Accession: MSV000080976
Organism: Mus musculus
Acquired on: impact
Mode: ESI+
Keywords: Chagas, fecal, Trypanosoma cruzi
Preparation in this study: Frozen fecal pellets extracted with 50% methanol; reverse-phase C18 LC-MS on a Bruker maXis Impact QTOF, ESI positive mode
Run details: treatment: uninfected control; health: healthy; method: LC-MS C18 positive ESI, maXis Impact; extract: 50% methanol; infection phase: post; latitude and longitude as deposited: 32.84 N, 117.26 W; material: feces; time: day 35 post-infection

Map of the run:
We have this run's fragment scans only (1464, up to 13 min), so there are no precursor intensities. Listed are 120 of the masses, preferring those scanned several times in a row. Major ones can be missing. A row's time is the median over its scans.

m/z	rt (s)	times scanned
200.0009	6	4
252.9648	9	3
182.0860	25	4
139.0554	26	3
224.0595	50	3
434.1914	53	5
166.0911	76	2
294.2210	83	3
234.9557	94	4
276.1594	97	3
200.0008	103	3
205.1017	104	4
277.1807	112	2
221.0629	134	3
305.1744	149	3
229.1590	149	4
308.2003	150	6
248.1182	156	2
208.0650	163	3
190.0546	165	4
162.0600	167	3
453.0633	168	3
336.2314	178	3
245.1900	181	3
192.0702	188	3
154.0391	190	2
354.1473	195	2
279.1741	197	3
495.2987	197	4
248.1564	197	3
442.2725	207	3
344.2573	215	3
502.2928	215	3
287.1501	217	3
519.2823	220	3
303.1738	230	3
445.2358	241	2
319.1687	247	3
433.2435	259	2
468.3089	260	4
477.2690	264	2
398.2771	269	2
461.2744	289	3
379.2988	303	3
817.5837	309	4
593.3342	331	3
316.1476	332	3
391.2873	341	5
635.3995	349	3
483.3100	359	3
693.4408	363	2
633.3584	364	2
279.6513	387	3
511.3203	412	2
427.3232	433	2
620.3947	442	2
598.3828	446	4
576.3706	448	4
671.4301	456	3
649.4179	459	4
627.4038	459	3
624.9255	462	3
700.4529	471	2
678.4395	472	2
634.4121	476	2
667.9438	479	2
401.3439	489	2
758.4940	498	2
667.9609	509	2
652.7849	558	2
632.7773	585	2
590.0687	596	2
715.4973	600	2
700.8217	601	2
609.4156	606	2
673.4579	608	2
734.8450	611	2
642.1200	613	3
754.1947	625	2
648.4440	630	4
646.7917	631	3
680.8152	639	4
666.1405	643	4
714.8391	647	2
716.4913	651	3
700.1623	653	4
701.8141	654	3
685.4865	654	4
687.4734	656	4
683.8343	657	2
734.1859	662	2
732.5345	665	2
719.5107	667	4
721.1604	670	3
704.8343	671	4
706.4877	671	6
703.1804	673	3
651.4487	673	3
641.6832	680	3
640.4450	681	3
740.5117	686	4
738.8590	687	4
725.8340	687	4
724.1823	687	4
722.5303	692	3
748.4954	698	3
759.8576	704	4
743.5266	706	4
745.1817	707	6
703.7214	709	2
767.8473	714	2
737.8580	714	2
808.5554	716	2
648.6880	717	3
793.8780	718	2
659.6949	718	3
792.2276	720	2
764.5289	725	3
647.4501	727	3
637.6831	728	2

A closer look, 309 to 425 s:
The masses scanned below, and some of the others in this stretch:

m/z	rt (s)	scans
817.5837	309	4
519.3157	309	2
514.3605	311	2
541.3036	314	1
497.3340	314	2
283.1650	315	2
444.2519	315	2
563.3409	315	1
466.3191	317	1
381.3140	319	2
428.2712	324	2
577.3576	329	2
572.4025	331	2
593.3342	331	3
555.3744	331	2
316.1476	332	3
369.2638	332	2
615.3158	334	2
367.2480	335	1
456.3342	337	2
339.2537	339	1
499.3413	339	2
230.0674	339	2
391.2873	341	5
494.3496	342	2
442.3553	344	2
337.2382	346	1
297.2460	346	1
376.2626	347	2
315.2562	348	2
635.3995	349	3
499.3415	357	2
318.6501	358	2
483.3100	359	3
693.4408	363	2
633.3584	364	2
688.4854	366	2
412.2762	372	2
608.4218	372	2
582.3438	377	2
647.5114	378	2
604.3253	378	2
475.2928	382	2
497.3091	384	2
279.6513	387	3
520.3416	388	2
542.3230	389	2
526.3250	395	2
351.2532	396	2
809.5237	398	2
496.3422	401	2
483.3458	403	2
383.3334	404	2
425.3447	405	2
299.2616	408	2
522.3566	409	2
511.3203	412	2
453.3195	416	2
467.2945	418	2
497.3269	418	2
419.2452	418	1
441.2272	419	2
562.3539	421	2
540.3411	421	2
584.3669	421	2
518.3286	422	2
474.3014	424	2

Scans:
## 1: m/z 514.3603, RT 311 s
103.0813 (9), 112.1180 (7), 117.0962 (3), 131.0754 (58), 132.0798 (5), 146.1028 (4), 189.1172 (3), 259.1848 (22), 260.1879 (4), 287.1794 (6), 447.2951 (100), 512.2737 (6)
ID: Ion C24H52NO10+, likely [M+NH4]+ of C24H48O10; structure open. This scan alone may not settle the call.
Chance of each structure for C24H48O10 [M+NH4]+: CC(O)COC(C)COC(C)COC(C)COC(C)COC(C)COC(C)COC(C)C(=O)O (in silico): 0.13; something else: 0.87
Peak assignments: 447.2951 = C23H43O8+

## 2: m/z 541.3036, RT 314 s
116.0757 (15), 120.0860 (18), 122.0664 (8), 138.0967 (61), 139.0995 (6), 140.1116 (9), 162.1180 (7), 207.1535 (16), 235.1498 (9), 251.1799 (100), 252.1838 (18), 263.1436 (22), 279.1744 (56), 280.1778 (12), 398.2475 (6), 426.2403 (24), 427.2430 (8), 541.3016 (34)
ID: Ion C29H41N4O6+, likely [M+H]+ of C29H40N4O6; structure open.
Peak assignments: 541.3016 = C29H41N4O6+ precursor; 426.2403 = C24H32N3O4+; 263.1436 = C19H19O+; 251.1799 = C19H23+; 235.1498 = C18H19+

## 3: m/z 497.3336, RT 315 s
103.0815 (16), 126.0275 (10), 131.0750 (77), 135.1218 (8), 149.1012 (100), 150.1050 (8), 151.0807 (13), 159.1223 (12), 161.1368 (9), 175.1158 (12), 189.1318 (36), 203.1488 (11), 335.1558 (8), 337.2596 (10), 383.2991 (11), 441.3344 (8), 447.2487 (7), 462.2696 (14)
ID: Comes out with scan 1, and the two masses fit one molecule, C24H48O10, as [M+NH4]+ there and [M+H]+ here. That would make the ion C24H49O10+.

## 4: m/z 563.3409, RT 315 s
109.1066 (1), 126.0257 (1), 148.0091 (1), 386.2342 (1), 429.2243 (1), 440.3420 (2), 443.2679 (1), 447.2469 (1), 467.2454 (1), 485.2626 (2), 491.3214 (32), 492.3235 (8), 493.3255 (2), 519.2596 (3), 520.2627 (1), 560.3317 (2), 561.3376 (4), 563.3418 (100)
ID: Tentative composition C27H51N2O8S+. This scan alone may not settle the call.
Chance of each structure for C27H50N2O8S [M+H]+: C[N+](C)(C)CC(CC(=O)[O-])OC(=O)CCCCCCCC=CCCCCCCCC(=O)NCCS(=O)(=O)O (in silico): 0.12; something else: 0.88
Peak assignments: 491.3214 = C24H47N2O6S+ (loss of C3H4O2); 485.2626 = C25H41O7S+; 440.3420 = C25H46NO5+; 429.2243 = C20H33N2O8+

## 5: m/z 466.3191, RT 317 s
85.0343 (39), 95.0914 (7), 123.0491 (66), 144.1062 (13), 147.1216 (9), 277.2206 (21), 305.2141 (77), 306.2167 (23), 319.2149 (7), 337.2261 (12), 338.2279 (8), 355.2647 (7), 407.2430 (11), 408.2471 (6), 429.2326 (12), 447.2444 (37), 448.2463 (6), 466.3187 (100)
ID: Ion C26H44NO6+, likely [M+H]+ of C26H43NO6; structure open.

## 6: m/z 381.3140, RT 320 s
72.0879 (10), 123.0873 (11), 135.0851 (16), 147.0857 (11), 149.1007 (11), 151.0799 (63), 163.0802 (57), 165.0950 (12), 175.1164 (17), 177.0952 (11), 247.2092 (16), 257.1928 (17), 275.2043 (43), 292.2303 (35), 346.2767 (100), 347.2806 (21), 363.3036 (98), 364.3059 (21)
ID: Tentative composition C22H41N2O3+. This scan alone may not settle the call.

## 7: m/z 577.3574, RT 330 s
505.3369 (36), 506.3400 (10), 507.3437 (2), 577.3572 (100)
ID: Ion C27H54NaO11+, likely [M+Na]+ of C27H54O11; structure open. This ion alone may not settle the call.

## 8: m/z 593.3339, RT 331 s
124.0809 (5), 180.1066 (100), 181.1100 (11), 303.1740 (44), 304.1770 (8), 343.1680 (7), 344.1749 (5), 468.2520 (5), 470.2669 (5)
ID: Elutes with scan 7, and the two masses fit one molecule, C27H54O11, as [M+Na]+ there and [M+K]+ here. Without that clue: Ion formula C33H45N4O6+; adduct and structure open.

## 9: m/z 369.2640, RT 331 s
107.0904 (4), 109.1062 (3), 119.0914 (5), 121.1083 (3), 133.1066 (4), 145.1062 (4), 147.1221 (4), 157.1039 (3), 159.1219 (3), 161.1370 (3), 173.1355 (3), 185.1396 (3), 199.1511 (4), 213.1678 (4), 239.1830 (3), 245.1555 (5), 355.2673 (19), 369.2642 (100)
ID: Tentative composition C21H37O5+. This scan alone may not settle the call.

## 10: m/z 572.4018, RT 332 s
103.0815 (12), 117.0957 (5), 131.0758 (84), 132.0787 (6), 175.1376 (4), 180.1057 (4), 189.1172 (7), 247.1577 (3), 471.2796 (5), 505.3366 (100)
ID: Appears at about the same time as scan 7, and together they fit one molecule, C27H54O11, as [M+Na]+ there and [M+NH4]+ here. So this ion is probably C27H58NO11+.
Chance of each structure for C27H54O11 [M+NH4]+: CC(O)COC(C)COC(C)COC(C)COC(C)COC(C)COC(C)COC(C)COC(C)C(=O)O (in silico): 0.19; CC(O)COC(C)COC(C)COC(C)C(=O)OC(C)COC(C)COC(C)COC(C)COC(C)CO: 0.06; CC(O)COC(C)COC(C)COC(C)COC(C)COC(C)COC(C)COC(C)COCCC(=O)O: 0.03; something else: 0.72
Peak assignments: 505.3366 = C26H49O9+; 471.2796 = C21H43O11+

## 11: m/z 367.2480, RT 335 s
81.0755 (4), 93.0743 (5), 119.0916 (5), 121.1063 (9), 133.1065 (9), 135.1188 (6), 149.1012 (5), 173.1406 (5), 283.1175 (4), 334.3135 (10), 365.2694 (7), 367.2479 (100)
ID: Tentative composition C19H36NaO5+. This ion alone may not settle the call.

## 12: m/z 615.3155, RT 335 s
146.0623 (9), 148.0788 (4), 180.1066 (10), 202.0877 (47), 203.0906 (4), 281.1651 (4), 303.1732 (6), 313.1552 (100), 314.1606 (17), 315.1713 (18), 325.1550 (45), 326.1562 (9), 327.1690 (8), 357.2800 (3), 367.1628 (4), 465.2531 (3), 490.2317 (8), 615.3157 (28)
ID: Tentatively Urobilinogen, CCC1=C(C)C(Cc2[nH]c(Cc3[nH]c(CC4NC(=O)C(C)=C4CC)c(C)c3CCC(=O)O)c(CCC(=O)O)c2C)NC1=O (C33H44N4O6, [M+Na]+). Likely class: Tetrapyrroles and derivatives.
Chance of each structure for C33H44N4O6 [M+Na]+: Urobilinogen, CCC1=C(C)C(Cc2[nH]c(Cc3[nH]c(CC4NC(=O)C(C)=C4CC)c(C)c3CCC(=O)O)c(CCC(=O)O)c2C)NC1=O: 0.56; CCC1=C(C)C(Cc2[nH]c(Cc3[nH]c(CC4NC(=O)C(CC)=C4C)c(C)c3CCC(=O)O)c(CCC(=O)O)c2C)NC1=O: 0.16; something else: 0.28
Peak assignments: 615.3157 = C33H44N4NaO6+ precursor; 490.2317 = C26H33N3NaO5+; 202.0877 = C12H12NO2+; 146.0623 = C9H8NO+

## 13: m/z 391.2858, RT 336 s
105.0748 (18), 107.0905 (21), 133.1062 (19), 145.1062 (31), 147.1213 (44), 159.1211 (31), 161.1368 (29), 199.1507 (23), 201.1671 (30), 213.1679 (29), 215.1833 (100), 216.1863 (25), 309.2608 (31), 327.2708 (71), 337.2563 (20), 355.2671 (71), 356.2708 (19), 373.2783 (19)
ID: Ion formula C24H39O4+; adduct and structure open. This scan alone may not settle the call. Much of the strong signal is not assigned to this ion.

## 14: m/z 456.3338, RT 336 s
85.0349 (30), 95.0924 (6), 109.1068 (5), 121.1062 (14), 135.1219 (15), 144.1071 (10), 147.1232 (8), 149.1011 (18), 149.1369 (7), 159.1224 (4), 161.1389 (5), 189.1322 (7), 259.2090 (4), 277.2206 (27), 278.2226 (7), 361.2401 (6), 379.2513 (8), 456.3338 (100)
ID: Tentative composition C25H46NO6+.

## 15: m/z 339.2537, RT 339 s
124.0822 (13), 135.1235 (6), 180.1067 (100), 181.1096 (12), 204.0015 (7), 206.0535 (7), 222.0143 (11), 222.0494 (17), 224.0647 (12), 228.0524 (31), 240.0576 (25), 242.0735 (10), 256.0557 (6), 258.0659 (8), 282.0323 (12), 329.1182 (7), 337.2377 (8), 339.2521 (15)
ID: Ion formula C18H36NaO4+; adduct and structure open. This ion alone may not settle the call. Much of the strong signal is not assigned to this ion.

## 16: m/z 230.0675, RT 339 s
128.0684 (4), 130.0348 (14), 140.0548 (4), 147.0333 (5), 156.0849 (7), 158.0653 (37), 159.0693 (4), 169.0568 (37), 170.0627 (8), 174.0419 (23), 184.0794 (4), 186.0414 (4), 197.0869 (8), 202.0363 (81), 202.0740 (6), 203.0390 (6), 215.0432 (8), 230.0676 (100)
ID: Neutral losses: C2H4 to 202.0363. Tentative formulas, best first: C10H16NOS2+, score 0.28. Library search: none.

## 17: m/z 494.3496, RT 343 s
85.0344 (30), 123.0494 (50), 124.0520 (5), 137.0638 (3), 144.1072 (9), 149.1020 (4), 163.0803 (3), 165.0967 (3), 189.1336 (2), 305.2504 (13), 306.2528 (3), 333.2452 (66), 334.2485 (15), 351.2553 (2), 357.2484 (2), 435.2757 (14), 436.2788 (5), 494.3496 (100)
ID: Tentative composition C28H48NO6+. This scan alone may not settle the call.

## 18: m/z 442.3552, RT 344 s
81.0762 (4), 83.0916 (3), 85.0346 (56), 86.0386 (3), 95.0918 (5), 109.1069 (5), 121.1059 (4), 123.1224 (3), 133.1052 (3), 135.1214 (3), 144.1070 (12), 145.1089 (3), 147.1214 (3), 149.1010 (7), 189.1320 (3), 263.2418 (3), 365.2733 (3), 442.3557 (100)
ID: Tentative composition C25H48NO5+.

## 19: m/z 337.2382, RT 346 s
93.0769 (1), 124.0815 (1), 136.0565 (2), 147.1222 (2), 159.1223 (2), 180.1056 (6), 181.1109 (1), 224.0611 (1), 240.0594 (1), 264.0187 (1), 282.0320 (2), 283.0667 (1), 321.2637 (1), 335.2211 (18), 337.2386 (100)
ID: Tentative composition C20H33O4+. This scan alone may not settle the call.

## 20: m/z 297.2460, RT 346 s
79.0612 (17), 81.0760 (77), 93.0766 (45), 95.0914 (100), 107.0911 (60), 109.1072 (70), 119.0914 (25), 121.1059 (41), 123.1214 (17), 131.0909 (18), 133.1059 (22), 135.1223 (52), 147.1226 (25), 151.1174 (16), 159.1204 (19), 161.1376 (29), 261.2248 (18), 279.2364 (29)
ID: Tentative composition C18H33O3+. Much of the strong signal is not assigned to this ion.

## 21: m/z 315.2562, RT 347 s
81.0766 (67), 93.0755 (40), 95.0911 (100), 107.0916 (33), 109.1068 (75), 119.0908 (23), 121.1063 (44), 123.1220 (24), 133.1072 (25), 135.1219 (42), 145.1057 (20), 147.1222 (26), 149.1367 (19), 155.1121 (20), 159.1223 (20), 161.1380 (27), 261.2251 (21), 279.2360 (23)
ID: Ion C18H35O4+, likely [M+H]+ of C18H34O4; structure open. Much of the strong signal is not assigned to this ion.

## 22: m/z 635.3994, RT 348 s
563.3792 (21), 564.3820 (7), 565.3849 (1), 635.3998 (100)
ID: Ion C30H60NaO12+, likely [M+Na]+ of C30H60O12; structure open. This ion alone may not settle the call.

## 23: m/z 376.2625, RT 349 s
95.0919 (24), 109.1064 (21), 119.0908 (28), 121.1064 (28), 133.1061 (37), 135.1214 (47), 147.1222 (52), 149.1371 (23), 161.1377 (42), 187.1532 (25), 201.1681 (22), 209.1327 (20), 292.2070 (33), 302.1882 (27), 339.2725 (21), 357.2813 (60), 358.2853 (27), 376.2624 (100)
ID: Tentative composition C21H34N3O3+. This scan alone may not settle the call. Much of the strong signal is not assigned to this ion.

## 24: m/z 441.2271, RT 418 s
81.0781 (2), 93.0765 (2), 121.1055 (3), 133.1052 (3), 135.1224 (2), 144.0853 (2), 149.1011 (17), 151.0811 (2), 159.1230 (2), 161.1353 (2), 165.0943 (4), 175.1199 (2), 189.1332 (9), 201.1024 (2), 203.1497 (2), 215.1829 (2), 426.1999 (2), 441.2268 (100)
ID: Ion formula C24H34NaO6+; adduct and structure open. This scan alone may not settle the call.

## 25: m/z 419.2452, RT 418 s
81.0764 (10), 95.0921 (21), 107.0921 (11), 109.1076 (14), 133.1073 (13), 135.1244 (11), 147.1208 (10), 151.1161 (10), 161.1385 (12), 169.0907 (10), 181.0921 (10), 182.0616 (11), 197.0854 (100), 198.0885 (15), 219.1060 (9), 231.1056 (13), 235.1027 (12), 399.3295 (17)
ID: Tentative composition C24H35O6+. This scan alone may not settle the call. Much of the strong signal is not assigned to this ion.

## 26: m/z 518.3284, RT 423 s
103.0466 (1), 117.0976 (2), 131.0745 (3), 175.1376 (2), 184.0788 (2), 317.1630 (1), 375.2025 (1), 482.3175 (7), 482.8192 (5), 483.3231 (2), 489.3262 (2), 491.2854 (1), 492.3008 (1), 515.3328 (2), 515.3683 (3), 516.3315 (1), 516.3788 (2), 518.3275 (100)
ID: Tentative composition C26H49NO7P+. This scan alone may not settle the call.

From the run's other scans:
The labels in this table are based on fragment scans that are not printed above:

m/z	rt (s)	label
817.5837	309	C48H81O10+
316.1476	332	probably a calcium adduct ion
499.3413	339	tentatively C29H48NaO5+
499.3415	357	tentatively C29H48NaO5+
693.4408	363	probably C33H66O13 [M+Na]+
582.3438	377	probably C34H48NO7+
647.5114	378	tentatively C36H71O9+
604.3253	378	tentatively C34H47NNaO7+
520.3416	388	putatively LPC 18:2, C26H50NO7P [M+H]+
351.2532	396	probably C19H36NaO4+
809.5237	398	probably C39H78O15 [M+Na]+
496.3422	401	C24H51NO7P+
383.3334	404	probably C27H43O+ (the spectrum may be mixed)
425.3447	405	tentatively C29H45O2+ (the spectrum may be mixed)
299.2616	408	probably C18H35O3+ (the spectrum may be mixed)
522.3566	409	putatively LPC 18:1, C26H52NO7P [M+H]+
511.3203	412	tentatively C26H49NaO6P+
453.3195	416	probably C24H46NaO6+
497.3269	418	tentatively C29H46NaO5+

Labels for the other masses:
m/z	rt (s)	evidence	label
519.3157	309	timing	probably [M+Na]+ of the molecule that gives 514.3605 (C24H48O10)
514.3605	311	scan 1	probably C24H48O10 [M+NH4]+
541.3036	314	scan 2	probably C29H40N4O6 [M+H]+
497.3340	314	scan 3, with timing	probably [M+H]+ of the molecule that gives 514.3605 (C24H48O10)
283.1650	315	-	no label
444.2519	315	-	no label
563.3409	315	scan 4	tentatively C27H51N2O8S+
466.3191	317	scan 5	probably C26H43NO6 [M+H]+
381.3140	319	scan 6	tentatively C22H41N2O3+
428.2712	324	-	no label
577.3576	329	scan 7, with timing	probably [M+Na]+ of the molecule that gives 572.4025 (C27H54O11)
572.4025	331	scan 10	probably C27H54O11 [M+NH4]+
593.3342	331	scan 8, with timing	probably [M+H]+ of the molecule that gives 615.3158 (tentatively Urobilinogen)
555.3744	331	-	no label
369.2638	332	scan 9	tentatively C21H37O5+
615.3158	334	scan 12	tentatively Urobilinogen, C33H44N4O6 [M+Na]+
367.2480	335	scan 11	tentatively C19H36NaO5+
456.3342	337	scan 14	tentatively C25H46NO6+
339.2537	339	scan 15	probably C18H36NaO4+ (the spectrum may be mixed)
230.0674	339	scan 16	no label
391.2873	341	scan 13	probably C24H39O4+ (the spectrum may be mixed)
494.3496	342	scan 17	tentatively C28H48NO6+
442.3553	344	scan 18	tentatively C25H48NO5+
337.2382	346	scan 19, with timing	tentatively C20H33O4+, though it may just be [M+Na]+ of the molecule that gives 315.2562 (C18H34O4)
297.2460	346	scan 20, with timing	probably [M+H-H2O]+ of the molecule that gives 315.2562 (C18H34O4)
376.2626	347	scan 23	tentatively C21H34N3O3+ (the spectrum may be mixed)
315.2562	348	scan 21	probably C18H34O4 [M+H]+ (the spectrum may be mixed)
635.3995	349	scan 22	probably C30H60O12 [M+Na]+
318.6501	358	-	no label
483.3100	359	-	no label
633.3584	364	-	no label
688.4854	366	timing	probably [M+NH4]+ of the molecule that gives 693.4408 (C33H66O13)
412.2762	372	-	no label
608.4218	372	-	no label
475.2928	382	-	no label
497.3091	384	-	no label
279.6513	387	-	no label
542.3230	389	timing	probably [M+Na]+ of the molecule that gives 520.3416 (putatively LPC 18:2)
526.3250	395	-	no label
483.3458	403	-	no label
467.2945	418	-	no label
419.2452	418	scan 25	tentatively C24H35O6+ (the spectrum may be mixed)
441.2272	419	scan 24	probably C24H34NaO6+
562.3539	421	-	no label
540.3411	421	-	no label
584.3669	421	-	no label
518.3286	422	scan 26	tentatively C26H49NO7P+
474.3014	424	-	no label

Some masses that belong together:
- At 311 s, 3 masses probably come from one molecule, C24H48O10: 514.3605 [M+NH4]+, 497.3340 [M+H]+ and 519.3157 [M+Na]+.
- At 331 s, 2 masses probably come from one molecule, C27H54O11: 572.4025 [M+NH4]+ and 577.3576 [M+Na]+.
- At 334 s, 2 masses probably come from one molecule, tentatively Urobilinogen (C33H44N4O6): 615.3158 [M+Na]+ and 593.3342 [M+H]+.
- At 348 s, 2 masses probably come from one molecule, C18H34O4: 315.2562 [M+H]+ and 297.2460 [M+H-H2O]+.
- At 363 s, 2 masses probably come from one molecule, C33H66O13: 693.4408 [M+Na]+ and 688.4854 [M+NH4]+.
- At 388 s, 2 masses probably come from one molecule, putatively LPC 18:2 (C26H50NO7P): 520.3416 [M+H]+ and 542.3230 [M+Na]+.